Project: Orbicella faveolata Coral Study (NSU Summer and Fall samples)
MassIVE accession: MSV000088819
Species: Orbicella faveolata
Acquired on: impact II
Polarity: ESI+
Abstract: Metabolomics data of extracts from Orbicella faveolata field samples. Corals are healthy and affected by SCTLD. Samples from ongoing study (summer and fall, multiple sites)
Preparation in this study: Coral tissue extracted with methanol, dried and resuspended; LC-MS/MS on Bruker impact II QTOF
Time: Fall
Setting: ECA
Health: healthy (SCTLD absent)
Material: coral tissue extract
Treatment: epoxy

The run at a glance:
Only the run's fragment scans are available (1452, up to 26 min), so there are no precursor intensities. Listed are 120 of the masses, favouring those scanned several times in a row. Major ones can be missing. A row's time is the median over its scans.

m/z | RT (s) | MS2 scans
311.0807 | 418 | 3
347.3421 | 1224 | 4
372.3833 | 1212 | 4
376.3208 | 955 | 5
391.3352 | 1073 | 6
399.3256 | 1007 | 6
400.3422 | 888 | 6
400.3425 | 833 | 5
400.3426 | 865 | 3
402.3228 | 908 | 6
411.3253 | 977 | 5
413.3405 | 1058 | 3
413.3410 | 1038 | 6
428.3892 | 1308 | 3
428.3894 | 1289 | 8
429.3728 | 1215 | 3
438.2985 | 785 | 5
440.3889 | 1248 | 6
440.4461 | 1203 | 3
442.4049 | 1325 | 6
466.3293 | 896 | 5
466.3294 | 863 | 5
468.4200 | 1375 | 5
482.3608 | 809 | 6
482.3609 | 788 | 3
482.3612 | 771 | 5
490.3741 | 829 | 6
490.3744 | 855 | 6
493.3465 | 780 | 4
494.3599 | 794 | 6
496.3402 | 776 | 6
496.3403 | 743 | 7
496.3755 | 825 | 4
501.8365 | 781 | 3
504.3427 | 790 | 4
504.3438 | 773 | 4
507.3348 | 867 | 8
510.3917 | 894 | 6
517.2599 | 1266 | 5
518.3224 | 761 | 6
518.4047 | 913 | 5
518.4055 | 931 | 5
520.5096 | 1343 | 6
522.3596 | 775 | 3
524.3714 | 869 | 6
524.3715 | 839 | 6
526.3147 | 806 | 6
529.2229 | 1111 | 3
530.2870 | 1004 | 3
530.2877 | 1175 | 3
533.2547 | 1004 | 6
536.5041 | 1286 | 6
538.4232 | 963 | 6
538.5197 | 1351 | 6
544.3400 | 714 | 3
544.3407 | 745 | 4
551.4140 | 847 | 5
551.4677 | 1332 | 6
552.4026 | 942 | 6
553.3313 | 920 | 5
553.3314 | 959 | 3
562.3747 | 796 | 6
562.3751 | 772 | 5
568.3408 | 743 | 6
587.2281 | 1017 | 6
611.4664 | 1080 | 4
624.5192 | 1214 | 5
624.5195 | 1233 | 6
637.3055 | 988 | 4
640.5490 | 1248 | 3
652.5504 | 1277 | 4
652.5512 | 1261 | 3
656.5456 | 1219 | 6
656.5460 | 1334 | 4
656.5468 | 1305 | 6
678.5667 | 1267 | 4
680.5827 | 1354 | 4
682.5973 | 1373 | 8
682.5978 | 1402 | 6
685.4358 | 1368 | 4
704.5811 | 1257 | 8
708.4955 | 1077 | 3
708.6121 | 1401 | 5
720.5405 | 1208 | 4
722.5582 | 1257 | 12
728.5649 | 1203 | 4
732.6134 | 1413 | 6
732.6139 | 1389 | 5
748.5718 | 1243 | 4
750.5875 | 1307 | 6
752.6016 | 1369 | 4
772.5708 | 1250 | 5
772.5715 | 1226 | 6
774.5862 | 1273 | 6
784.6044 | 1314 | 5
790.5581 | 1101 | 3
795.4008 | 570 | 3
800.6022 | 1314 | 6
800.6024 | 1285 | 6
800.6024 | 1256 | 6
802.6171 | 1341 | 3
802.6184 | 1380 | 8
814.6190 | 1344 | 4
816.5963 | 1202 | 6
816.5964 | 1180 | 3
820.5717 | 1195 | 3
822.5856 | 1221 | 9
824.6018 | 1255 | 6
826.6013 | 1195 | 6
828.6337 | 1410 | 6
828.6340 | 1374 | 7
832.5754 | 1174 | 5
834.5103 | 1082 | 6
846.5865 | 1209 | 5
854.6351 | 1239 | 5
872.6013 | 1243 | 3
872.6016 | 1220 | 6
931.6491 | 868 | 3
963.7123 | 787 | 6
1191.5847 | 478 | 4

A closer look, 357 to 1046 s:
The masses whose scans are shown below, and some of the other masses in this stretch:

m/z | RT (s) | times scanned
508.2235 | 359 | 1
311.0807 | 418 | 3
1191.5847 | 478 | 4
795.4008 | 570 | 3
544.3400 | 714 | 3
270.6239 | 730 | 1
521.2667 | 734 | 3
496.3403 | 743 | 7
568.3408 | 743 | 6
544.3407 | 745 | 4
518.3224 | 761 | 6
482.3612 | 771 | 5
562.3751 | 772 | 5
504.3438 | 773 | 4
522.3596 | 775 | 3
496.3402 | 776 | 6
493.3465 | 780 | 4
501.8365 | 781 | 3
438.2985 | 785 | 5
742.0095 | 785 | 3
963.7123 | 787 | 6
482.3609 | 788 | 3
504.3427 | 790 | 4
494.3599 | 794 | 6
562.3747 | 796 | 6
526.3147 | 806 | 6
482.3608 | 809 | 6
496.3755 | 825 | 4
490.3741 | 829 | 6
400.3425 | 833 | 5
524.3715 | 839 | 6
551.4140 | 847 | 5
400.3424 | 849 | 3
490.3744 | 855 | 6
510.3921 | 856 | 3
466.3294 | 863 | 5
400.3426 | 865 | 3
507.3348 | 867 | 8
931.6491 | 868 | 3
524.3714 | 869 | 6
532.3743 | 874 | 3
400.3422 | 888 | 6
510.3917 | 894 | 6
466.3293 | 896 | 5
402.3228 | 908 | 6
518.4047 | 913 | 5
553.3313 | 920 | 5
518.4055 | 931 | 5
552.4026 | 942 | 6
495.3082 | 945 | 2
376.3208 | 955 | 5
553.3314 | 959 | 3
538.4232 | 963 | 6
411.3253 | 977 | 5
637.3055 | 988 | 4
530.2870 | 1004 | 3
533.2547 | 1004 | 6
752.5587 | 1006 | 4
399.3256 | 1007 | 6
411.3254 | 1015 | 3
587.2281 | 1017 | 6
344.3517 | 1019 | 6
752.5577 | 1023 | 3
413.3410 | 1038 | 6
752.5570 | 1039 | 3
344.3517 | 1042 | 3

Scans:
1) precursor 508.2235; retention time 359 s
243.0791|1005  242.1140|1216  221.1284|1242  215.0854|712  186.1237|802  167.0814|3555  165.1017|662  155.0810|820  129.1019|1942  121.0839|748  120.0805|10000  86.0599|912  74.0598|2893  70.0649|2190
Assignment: C23H34N5O6S+; most likely C23H33N5O6S as [M+H]+. No structure assigned. Confidence 0.89. Class: Polypeptides.

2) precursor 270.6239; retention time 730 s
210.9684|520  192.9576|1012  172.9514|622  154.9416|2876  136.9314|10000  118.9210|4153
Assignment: Likely inorganic or metal-containing ion. Confidence 0.80.

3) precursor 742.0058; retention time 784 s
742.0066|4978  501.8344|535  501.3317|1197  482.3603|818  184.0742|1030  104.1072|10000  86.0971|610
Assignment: By mass alone: 104.1072 C5H14NO+, 86.0971 C5H12N+. Possible markers: 104.1072 (choline).

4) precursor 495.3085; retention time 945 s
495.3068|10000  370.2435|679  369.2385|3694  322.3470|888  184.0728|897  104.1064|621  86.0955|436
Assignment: By mass alone: 104.1064 C5H14NO+, 86.0955 C5H12N+. Possible markers: 104.1064 (choline).

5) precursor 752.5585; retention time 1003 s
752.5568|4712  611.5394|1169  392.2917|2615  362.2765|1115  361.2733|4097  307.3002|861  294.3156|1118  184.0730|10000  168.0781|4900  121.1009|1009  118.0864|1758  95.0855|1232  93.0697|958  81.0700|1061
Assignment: The ion is C43H79NO7P+. Confidence 1.00. Class: Glycerophospholipids.

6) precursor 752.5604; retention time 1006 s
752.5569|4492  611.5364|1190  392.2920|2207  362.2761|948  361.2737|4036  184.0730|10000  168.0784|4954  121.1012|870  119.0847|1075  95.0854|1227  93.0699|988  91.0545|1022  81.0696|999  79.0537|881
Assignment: The ion is C43H79NO7P+. Confidence 1.00. Class: Glycerophospholipids.

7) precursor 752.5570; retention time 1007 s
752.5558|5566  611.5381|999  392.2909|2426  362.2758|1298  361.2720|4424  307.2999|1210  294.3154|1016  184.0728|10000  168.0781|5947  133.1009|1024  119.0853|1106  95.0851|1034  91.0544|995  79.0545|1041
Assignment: The ion is C43H79NO7P+. Confidence 1.00. Class: Glycerophospholipids.

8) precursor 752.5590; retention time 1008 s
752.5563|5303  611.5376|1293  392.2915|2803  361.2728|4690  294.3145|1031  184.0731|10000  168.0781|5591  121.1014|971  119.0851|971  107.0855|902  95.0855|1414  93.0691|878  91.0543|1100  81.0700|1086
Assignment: The ion is C43H79NO7P+. Confidence 1.00. Class: Glycerophospholipids.

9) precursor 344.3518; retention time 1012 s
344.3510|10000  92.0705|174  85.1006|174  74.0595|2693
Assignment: C21H46NO2+; most likely C21H45NO2 as [M+H]+. No structure assigned. Confidence 0.99.
Chance of each structure for C21H45NO2 [M+H]+:
  1-amino-3-octadecoxypropan-2-ol, CCCCCCCCCCCCCCCCCCOCC(O)CN 11%
  2-amino-3-octadecoxypropan-1-ol, CCCCCCCCCCCCCCCCCCOCC(N)CO 4%
  not listed 85%

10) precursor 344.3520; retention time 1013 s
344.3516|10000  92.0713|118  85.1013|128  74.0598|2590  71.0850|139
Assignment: C21H46NO2+; most likely C21H45NO2 as [M+H]+. No structure assigned. Confidence 0.99.
Chance of each structure for C21H45NO2 [M+H]+:
  1-amino-3-octadecoxypropan-2-ol, CCCCCCCCCCCCCCCCCCOCC(O)CN 11%
  2-amino-3-octadecoxypropan-1-ol, CCCCCCCCCCCCCCCCCCOCC(N)CO 4%
  not listed 85%

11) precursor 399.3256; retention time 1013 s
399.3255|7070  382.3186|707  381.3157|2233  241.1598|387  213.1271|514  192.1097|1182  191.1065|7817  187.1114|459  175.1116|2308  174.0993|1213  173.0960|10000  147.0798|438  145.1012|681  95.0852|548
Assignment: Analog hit: Ergosterol peroxide | CC(C)C(C)C=CC(C)C1CCC2C1(C)CCC1C23C=CC2(CC(O)CCC12C)OO3 | [M+H-H2O]+ | delta -12.0000 | -C. (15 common, 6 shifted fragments) That gives C27H43O2+. The scaffold is a hypothesis.

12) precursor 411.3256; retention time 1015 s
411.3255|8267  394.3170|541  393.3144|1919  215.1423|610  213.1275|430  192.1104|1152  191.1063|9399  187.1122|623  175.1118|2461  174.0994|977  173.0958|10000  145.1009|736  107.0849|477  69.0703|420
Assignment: The ion is C28H43O2+. Confidence 1.00. Class: Steroids and steroid derivatives.

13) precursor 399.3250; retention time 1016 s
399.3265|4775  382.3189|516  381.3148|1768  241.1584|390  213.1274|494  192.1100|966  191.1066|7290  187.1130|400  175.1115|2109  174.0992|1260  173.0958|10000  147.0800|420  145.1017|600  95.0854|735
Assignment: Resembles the [M+H-H2O]+ spectrum of Ergosterol peroxide (CC(C)C(C)C=CC(C)C1CCC2C1(C)CCC1C23C=CC2(CC(O)CCC12C)OO3, m/z 411.3258); the precursor differs by -C. 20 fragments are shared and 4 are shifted. That gives C27H43O2+. The scaffold is a hypothesis.

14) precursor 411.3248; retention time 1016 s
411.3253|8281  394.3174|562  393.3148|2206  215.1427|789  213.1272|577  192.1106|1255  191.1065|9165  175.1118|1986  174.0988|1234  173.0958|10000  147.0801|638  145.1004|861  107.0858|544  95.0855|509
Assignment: The ion is C28H43O2+. Confidence 1.00. Class: Steroids and steroid derivatives.

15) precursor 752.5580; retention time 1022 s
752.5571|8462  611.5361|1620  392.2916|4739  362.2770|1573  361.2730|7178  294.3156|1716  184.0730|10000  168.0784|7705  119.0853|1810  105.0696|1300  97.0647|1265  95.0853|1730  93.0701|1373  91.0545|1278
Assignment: The ion is C43H79NO7P+. Confidence 0.99. Class: Glycerophospholipids.

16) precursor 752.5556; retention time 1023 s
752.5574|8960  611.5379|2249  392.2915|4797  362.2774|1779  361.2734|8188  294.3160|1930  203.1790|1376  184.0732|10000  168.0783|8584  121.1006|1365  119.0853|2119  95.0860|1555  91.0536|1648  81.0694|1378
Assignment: The ion is C43H79NO7P+. Confidence 0.99. Class: Glycerophospholipids.

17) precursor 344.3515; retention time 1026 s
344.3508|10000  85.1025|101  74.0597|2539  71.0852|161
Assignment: C21H46NO2+; most likely C21H45NO2 as [M+H]+. No structure assigned. Confidence 0.99.
Chance of each structure for C21H45NO2 [M+H]+:
  1-amino-3-octadecoxypropan-2-ol, CCCCCCCCCCCCCCCCCCOCC(O)CN 11%
  2-amino-3-octadecoxypropan-1-ol, CCCCCCCCCCCCCCCCCCOCC(N)CO 4%
  not listed 85%

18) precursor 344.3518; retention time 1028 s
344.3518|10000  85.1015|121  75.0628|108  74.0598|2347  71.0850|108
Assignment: C21H46NO2+; most likely C21H45NO2 as [M+H]+. No structure assigned. Confidence 0.99.
Chance of each structure for C21H45NO2 [M+H]+:
  1-amino-3-octadecoxypropan-2-ol, CCCCCCCCCCCCCCCCCCOCC(O)CN 11%
  2-amino-3-octadecoxypropan-1-ol, CCCCCCCCCCCCCCCCCCOCC(N)CO 4%
  not listed 85%

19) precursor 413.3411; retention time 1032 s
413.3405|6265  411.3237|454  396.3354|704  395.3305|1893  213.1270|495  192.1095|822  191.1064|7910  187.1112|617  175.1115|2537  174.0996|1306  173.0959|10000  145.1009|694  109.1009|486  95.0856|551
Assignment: C28H45O2+; most likely C28H44O2 as [M+H]+. No structure assigned. Confidence 0.99. Class: Steroids and steroid derivatives.
Chance of each structure for C28H44O2 [M+H]+:
  CC(C)C(C)CCC(C)C1CCC2C3=C(CCC21C)C1(C)CCC(O)CC1=CC3=O (in silico) 20%
  not listed 80%

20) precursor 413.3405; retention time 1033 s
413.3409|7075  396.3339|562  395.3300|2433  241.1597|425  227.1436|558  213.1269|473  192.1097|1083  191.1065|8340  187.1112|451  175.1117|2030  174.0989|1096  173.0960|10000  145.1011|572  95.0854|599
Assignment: C28H45O2+; most likely C28H44O2 as [M+H]+. No structure assigned. Confidence 0.99. Class: Steroids and steroid derivatives.
Chance of each structure for C28H44O2 [M+H]+:
  CC(C)C(C)CCC(C)C1CCC2C3=C(CCC21C)C1(C)CCC(O)CC1=CC3=O (in silico) 20%
  not listed 80%

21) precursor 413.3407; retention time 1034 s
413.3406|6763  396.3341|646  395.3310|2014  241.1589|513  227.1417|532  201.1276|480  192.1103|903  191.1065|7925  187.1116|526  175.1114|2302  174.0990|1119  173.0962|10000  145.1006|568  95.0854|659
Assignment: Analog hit: Ergosterol peroxide | CC(C)C(C)C=CC(C)C1CCC2C1(C)CCC1C23C=CC2(CC(O)CCC12C)OO3 | [M+H-H2O]+ | delta +2.0157 | +H2. 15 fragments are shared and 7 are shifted. That gives C28H45O2+. Reads as two more hydrogens (a reduced form). The link is tentative.

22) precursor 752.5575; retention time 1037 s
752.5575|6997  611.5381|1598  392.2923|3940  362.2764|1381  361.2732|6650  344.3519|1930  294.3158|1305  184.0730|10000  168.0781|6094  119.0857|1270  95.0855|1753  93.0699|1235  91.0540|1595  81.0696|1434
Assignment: The ion is C43H79NO7P+. Confidence 1.00. Class: Glycerophospholipids.

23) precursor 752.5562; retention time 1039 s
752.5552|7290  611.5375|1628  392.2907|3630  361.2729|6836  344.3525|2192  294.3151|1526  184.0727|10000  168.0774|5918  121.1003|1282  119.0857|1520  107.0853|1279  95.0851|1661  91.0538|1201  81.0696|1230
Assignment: The ion is C43H79NO7P+. Confidence 1.00. Class: Glycerophospholipids.

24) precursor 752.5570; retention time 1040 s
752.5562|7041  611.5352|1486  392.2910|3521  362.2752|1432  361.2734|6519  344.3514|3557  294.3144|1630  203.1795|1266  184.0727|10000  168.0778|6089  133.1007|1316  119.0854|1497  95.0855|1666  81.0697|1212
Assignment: The ion is C43H79NO7P+. Confidence 1.00. Class: Glycerophospholipids.

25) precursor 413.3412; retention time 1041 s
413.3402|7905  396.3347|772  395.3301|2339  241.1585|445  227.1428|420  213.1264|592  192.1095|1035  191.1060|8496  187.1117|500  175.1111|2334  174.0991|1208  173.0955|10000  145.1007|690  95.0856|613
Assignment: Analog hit: Ergosterol peroxide | CC(C)C(C)C=CC(C)C1CCC2C1(C)CCC1C23C=CC2(CC(O)CCC12C)OO3 | [M+H-H2O]+ | delta +2.0157 | +H2. 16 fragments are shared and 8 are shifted. Ion formula C28H45O2+. Most simply two more hydrogens (a reduced form), position undetermined. The scaffold is a hypothesis.

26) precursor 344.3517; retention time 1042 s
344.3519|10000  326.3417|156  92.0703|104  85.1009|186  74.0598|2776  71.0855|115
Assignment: The ion is C21H46NO2+. Confidence 1.00.

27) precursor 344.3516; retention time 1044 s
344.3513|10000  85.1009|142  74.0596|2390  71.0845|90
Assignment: C21H46NO2+; most likely C21H45NO2 as [M+H]+. No structure assigned. Confidence 0.99.
Chance of each structure for C21H45NO2 [M+H]+:
  1-amino-3-octadecoxypropan-2-ol, CCCCCCCCCCCCCCCCCCOCC(O)CN 11%
  2-amino-3-octadecoxypropan-1-ol, CCCCCCCCCCCCCCCCCCOCC(N)CO 4%
  not listed 85%

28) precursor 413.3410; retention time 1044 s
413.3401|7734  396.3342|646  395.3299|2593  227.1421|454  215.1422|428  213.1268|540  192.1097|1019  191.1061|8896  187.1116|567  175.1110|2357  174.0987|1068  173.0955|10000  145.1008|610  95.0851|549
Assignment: Level 3: related to the [M+H-H2O]+ ion of Ergosterol peroxide, CC(C)C(C)C=CC(C)C1CCC2C1(C)CCC1C23C=CC2(CC(O)CCC12C)OO3, with +H2 (+2.0157 Da). 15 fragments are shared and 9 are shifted. Ion formula C28H45O2+. Suggests two more hydrogens (a reduced form). The formula is firmer than the structure.

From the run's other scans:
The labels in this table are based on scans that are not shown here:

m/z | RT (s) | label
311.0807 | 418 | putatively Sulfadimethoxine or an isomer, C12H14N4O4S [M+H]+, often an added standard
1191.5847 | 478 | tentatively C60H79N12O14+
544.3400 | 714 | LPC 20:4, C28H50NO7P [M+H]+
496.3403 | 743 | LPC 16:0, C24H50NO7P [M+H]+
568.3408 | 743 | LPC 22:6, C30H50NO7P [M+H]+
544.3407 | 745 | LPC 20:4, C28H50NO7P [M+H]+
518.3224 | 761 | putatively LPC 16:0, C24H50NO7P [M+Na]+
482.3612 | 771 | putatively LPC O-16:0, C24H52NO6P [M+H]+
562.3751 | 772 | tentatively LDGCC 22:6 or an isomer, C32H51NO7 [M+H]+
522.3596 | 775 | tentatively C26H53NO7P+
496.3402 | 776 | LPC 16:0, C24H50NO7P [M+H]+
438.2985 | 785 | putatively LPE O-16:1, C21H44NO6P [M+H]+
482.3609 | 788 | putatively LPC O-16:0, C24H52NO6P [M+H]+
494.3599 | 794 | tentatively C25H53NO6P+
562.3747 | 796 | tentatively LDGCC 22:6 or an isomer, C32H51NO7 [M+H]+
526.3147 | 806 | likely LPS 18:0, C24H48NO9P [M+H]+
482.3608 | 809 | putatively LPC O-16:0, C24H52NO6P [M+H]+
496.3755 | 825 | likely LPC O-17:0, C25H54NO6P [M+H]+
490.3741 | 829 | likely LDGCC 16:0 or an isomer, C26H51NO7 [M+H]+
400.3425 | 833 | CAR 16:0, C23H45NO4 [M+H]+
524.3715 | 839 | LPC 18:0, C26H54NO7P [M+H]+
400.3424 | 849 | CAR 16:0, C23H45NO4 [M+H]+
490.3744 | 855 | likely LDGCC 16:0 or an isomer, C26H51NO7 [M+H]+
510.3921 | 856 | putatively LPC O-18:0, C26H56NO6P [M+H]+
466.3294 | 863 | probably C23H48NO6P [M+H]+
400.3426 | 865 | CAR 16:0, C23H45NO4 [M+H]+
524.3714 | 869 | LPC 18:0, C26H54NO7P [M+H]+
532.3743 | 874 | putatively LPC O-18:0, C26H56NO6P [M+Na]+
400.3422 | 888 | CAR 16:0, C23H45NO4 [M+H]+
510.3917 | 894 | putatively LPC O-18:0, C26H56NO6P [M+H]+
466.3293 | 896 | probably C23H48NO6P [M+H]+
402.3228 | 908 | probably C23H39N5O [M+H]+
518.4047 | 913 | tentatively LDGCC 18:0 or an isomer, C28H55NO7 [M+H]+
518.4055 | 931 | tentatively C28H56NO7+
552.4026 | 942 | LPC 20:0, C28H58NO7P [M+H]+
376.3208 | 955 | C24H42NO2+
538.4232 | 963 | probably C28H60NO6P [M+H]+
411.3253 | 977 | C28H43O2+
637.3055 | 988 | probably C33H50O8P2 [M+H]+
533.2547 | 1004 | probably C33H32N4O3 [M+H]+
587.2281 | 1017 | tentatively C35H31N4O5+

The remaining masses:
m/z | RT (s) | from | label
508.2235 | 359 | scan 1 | probably C23H33N5O6S [M+H]+
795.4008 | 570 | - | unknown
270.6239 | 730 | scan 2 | probably an inorganic or metal-containing ion
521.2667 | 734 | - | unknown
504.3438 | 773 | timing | probably [M+Na]+ of the molecule that gives 482.3612 (putatively LPC O-16:0)
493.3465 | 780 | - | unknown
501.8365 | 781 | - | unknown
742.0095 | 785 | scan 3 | unknown
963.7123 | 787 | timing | probably [2M+H]+ of the molecule that gives 482.3609 (putatively LPC O-16:0)
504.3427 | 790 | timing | probably [M+Na]+ of the molecule that gives 482.3609 (putatively LPC O-16:0)
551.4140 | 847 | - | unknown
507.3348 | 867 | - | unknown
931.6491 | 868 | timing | probably [2M+H]+ of the molecule that gives 466.3294 (C23H48NO6P)
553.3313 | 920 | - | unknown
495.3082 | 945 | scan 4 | unknown
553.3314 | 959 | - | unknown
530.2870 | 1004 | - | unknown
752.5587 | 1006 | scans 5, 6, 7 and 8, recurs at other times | C43H79NO7P+ (perhaps background, or a peak's tail)
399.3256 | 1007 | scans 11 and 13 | C27H43O2+
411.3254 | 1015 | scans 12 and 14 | C28H43O2+
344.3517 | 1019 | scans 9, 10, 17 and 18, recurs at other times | probably C21H45NO2 [M+H]+ (perhaps background, or a peak's tail)
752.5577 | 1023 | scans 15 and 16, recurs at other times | C43H79NO7P+ (perhaps background, or a peak's tail)
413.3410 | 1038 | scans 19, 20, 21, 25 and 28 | probably C28H44O2 [M+H]+
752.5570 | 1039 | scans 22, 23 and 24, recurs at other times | C43H79NO7P+ (perhaps background, or a peak's tail)
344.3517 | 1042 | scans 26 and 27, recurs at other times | probably C21H45NO2 [M+H]+ (perhaps background, or a peak's tail)

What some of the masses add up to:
- At 771 s, 2 masses probably come from one molecule, putatively LPC O-16:0 (C24H52NO6P): 482.3612 [M+H]+ and 504.3438 [M+Na]+.
- At 788 s, 3 masses probably come from one molecule, putatively LPC O-16:0 (C24H52NO6P): 482.3609 [M+H]+, 504.3427 [M+Na]+ and 963.7123 [2M+H]+.
- At 863 s, 2 masses probably come from one molecule, C23H48NO6P: 466.3294 [M+H]+ and 931.6491 [2M+H]+.